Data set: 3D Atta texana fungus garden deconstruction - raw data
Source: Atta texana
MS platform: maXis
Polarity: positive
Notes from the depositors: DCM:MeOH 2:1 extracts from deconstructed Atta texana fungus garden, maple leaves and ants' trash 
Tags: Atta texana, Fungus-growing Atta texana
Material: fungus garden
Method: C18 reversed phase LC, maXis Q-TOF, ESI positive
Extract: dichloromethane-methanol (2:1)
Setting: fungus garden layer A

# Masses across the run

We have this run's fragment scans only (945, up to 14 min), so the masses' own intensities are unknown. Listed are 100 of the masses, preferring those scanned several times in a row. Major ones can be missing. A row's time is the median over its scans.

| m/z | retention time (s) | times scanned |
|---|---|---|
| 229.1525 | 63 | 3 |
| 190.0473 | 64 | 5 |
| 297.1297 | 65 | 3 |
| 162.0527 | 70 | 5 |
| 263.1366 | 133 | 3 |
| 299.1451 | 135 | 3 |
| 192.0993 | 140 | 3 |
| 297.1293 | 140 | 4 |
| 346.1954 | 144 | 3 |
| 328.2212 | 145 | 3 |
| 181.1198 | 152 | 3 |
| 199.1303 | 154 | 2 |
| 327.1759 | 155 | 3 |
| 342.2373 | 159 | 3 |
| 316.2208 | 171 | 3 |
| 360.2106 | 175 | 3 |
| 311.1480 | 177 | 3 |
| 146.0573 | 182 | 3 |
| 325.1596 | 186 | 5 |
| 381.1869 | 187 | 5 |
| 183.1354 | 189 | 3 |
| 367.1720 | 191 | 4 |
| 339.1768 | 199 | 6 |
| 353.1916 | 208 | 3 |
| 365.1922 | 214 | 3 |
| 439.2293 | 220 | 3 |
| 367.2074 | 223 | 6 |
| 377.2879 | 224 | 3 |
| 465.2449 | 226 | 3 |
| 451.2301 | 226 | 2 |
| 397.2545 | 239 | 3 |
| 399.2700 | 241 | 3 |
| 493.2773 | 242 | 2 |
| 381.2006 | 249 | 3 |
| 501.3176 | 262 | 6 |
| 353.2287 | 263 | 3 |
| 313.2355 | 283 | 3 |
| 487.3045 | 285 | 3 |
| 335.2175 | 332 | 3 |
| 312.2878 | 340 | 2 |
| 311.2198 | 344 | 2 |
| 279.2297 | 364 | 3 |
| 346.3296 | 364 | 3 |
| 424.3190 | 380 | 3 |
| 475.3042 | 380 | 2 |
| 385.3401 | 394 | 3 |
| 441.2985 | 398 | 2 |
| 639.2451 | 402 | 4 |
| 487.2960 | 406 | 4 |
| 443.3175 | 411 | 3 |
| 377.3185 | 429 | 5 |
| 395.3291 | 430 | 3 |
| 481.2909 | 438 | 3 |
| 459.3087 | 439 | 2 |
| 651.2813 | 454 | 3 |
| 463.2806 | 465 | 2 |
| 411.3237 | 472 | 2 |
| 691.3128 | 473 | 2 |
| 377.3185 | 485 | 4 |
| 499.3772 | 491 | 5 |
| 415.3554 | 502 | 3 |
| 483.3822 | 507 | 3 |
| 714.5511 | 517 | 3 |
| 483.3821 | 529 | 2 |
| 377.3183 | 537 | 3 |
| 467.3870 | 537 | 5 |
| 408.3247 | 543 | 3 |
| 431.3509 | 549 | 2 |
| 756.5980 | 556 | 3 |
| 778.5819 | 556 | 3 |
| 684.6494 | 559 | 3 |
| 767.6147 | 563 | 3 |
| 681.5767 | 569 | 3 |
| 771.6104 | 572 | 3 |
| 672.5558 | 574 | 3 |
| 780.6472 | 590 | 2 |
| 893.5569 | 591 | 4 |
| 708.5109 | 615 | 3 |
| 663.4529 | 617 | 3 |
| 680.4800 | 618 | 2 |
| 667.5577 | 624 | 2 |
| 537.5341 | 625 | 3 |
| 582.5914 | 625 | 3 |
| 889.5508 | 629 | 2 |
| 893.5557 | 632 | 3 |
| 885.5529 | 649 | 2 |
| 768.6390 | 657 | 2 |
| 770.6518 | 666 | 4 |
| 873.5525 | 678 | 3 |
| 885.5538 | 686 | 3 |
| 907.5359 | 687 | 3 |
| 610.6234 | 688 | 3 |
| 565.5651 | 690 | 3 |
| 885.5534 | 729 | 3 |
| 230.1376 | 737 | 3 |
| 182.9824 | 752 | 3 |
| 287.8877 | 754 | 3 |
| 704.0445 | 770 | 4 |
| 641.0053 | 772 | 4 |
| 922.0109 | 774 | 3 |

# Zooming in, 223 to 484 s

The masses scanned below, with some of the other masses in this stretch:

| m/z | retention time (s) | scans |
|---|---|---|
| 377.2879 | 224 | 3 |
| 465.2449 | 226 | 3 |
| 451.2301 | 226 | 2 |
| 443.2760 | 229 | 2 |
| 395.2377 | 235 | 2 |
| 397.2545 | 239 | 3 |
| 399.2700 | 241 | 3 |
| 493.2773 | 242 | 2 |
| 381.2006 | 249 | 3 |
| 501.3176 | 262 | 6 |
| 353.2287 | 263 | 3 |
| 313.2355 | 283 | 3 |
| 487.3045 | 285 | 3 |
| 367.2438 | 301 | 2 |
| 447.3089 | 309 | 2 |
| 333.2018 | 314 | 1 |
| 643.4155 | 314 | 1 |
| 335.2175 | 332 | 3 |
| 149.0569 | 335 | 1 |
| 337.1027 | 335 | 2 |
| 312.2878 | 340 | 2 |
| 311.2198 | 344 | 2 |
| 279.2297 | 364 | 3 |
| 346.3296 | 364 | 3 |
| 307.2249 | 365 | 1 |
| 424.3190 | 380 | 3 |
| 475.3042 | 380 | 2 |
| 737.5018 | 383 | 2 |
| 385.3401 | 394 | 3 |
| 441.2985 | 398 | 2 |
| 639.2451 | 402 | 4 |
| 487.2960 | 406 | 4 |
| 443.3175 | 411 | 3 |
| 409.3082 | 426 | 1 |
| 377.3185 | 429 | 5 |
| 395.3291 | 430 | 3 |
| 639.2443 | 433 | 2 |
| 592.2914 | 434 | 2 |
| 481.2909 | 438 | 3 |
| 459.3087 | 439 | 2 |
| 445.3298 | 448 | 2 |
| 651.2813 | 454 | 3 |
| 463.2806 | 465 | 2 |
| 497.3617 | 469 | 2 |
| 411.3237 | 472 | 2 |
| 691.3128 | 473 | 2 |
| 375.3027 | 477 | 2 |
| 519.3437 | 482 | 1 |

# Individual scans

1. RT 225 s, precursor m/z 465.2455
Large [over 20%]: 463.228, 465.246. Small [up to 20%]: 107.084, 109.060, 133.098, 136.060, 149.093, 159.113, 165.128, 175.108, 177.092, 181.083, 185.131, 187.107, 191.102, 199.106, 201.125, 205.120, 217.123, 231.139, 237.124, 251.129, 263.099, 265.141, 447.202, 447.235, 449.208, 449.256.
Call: Tentative composition C23H38NaO8+. This scan alone may not settle the call.

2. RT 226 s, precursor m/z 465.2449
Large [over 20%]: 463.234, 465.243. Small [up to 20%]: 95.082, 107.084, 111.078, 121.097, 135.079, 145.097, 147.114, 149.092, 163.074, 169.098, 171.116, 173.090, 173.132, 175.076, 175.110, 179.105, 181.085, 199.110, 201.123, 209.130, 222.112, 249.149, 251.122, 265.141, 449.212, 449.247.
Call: Tentative composition C23H38NaO8+. This scan alone may not settle the call.

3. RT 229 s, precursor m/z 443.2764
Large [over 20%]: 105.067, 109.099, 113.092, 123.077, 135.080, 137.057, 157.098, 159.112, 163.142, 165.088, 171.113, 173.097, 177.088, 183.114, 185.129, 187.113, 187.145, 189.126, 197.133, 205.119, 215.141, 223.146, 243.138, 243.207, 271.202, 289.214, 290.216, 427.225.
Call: Tentative composition C25H40NaO5+.
Candidates for C25H40O5 [M+Na]+, with the chance of each:
- 0.14 COC(=O)CCC(C)C1CCC2C3C(O)CC4CC(O)CCC4(C)C3CC(=O)C12C
- 0.86 not listed
Peak assignments:
- 135.080 C9H11O+
- 137.057 C6H10NaO2+
- 165.088 C8H14NaO2+
- 173.097 C12H13O+
- 177.088 C9H14NaO2+
- 197.133 C15H17+
- 205.119 C11H18NaO2+
- 215.141 C13H20NaO+
- 243.138 C16H19O2+
- 271.202 C17H28NaO+
- 289.214 C17H30NaO2+

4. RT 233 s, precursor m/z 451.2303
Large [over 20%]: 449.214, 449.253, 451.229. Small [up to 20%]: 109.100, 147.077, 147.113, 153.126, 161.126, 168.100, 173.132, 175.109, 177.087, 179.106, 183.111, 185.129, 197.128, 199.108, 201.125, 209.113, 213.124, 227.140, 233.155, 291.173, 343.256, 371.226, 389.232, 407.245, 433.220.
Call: Tentative composition C22H36NaO8+.

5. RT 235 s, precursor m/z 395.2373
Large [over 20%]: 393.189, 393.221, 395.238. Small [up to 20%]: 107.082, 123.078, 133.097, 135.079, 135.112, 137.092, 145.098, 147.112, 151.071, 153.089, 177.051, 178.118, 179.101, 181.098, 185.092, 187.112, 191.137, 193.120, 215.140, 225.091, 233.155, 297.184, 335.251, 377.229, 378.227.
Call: Small ions: 135.112 C5H15N2O2+, 133.097 C5H13N2O2+. No formula scored well. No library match.

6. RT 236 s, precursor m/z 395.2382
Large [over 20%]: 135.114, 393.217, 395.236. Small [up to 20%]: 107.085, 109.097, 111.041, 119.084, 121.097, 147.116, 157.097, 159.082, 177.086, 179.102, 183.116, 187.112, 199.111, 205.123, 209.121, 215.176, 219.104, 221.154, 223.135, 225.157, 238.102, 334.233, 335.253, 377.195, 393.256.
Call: Precursor loses C6H12O6 to 215.176. Small ions: 147.116 C11H15+, 121.097 C4H13N2O2+. No formula scored well. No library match.

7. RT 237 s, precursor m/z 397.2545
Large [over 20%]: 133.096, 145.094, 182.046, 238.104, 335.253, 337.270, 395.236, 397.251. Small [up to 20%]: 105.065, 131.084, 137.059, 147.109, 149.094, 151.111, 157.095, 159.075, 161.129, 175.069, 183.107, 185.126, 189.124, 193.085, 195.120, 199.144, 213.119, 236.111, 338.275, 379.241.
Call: Candidate ion formulas, none certain: C17H37N2O8+, score 0.10. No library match.

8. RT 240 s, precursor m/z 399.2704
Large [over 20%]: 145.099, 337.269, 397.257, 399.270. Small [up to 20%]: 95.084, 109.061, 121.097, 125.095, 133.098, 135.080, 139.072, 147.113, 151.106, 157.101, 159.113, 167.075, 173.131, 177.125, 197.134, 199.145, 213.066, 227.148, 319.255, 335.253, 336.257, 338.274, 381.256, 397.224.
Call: Tentative composition C20H40NaO6+. This scan alone may not settle the call.
Peak assignments:
- 135.080 C9H11O+
- 139.072 C6H12NaO2+
- 157.101 C12H13+
- 173.131 C13H17+
- 177.125 C10H18NaO+
- 337.269 C19H38NaO3+
- 399.270 C20H40NaO6+ (precursor)

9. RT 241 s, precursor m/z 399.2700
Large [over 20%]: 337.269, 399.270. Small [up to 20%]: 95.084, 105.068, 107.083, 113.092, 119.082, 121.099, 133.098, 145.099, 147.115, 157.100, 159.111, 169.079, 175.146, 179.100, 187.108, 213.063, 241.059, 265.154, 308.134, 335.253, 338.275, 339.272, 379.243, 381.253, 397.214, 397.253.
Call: Tentative composition C20H40NaO6+. This scan alone may not settle the call.

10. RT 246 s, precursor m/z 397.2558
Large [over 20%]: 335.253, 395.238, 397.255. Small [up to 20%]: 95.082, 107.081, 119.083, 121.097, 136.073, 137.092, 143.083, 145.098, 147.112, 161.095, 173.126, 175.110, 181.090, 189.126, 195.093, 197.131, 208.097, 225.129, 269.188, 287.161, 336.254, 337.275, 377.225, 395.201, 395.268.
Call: Small ions: 147.112 C6H15N2O2+, 121.097 C4H13N2O2+, 107.081 C3H11N2O2+. No formula scored well. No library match.

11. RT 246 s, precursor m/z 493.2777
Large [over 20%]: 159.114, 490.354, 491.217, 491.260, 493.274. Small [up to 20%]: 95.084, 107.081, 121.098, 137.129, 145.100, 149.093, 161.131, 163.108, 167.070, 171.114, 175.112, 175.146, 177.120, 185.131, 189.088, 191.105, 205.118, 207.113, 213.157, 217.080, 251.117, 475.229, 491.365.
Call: Tentative composition C25H42NaO8+. This scan alone may not settle the call.

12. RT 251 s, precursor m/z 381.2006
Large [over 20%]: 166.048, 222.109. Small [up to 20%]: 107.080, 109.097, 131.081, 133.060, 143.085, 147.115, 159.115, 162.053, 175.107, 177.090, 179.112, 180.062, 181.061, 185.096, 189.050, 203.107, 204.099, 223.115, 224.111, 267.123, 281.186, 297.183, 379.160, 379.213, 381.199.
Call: Candidate ion formulas, none certain: C19H29N2O6+, score 0.12. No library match.

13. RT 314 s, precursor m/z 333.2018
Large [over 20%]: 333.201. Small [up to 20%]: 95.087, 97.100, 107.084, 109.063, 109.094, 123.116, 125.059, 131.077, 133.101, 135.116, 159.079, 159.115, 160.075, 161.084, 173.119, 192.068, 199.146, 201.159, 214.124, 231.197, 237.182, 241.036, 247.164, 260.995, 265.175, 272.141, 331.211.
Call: Tentative composition C18H30NaO4+. This scan alone may not settle the call.

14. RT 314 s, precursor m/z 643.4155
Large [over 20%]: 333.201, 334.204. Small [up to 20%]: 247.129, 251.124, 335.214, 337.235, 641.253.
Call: Tentative composition C36H60NaO8+. This scan alone may not settle the call.

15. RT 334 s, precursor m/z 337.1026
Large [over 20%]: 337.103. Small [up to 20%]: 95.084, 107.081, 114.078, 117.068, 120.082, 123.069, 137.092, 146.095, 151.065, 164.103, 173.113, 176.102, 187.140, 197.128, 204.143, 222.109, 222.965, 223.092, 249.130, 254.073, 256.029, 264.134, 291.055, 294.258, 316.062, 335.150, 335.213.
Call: Small ions: 120.082 C8H10N+, 107.081 C3H11N2O2+. No formula scored well. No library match.

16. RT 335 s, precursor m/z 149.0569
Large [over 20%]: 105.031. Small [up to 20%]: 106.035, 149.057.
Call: Composition C7H10NaO2+; not identified further. This scan alone may not settle the call.
Peak assignments:
- 105.031 C5H6NaO+
- 149.057 C7H10NaO2+ (precursor)

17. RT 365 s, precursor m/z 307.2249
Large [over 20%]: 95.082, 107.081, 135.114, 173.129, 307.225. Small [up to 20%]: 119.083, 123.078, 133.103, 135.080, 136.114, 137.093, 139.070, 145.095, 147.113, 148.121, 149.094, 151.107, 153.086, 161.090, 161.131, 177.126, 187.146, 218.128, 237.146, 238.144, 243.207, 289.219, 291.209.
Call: Composition C19H31O3+; not identified further. This scan alone may not settle the call. Much of the strong signal is not assigned to this ion.

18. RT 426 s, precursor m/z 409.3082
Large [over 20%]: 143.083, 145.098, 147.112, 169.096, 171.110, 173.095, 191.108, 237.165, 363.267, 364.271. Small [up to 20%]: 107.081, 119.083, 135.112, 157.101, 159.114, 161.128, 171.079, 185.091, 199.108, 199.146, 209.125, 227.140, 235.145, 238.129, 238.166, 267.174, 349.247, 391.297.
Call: Tentative composition C28H41O2+. This scan alone may not settle the call. Much of the strong signal is not assigned to this ion.

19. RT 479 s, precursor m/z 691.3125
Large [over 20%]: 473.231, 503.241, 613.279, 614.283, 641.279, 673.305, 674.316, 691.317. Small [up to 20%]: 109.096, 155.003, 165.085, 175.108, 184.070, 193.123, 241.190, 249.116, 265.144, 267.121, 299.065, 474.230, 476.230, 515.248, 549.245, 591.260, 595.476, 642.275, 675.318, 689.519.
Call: Formula C35H40F2N8O5 ([M+H]+), rings plus double bonds: 19. No structure assigned.
Peak assignments:
- 175.108 C7H15N2O3+
- 249.116 C9H15F2N4O2+
- 614.283 C34H36F2N6O3+•
- 641.279 C34H35F2N8O3+
- 673.305 C35H39F2N8O4+
- 674.316 C35H40F2N8O4+•
- 691.317 C35H41F2N8O5+ (precursor)

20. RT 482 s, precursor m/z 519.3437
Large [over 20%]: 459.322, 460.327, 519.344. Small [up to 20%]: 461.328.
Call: Composition C32H48NaO4+; not identified further. This ion alone may not settle the call.
Peak assignments:
- 459.322 C30H44NaO2+
- 519.344 C32H48NaO4+ (precursor)

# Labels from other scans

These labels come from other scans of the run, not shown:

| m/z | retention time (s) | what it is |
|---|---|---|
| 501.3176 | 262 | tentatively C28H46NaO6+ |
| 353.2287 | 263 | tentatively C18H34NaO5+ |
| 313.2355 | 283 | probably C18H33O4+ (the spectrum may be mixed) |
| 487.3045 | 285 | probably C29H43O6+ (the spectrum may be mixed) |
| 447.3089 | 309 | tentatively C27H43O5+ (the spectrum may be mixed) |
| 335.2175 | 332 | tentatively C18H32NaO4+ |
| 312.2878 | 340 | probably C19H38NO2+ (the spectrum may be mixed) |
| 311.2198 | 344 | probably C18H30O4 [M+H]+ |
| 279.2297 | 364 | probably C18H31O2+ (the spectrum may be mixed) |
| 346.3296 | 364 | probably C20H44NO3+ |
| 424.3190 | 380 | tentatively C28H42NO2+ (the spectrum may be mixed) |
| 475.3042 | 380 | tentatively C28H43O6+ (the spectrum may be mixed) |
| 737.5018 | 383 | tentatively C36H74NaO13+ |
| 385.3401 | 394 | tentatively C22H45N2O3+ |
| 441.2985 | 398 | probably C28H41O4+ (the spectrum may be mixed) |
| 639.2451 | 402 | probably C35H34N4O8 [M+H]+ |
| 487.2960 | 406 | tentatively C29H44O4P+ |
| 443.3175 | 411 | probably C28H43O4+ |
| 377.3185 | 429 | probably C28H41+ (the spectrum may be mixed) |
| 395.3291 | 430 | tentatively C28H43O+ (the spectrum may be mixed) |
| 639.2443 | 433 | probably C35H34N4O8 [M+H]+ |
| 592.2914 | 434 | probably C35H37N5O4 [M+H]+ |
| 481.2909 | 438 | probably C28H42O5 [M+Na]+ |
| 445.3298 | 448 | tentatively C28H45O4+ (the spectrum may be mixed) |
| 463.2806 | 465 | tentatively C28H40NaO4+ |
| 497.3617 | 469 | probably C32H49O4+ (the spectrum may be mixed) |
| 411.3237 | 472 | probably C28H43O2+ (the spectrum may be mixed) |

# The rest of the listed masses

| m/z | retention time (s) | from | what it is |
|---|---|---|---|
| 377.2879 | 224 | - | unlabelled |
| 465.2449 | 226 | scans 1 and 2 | tentatively C23H38NaO8+ |
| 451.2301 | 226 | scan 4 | tentatively C22H36NaO8+ |
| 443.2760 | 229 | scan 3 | tentatively C25H40NaO5+ |
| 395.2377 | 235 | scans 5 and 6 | unlabelled |
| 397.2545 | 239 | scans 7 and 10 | unlabelled |
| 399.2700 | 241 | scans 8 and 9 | tentatively C20H40NaO6+ |
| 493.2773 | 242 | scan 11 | tentatively C25H42NaO8+ |
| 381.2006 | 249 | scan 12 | unlabelled |
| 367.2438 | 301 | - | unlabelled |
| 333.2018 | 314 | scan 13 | tentatively C18H30NaO4+ |
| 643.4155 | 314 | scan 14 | tentatively C36H60NaO8+ |
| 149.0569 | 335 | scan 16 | probably C7H10NaO2+ |
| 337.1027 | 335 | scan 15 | unlabelled |
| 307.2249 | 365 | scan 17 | probably C19H31O3+ (the spectrum may be mixed) |
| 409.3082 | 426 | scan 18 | tentatively C28H41O2+ (the spectrum may be mixed) |
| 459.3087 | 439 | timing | probably [M+H]+ of the molecule that gives 481.2909 (C28H42O5) |
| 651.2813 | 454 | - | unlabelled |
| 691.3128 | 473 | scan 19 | probably C35H40F2N8O5 [M+H]+ |
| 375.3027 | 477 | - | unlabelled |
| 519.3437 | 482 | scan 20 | probably C32H48NaO4+ |

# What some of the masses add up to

- At 438 s, 2 masses probably come from one molecule, C28H42O5: 481.2909 [M+Na]+ and 459.3087 [M+H]+.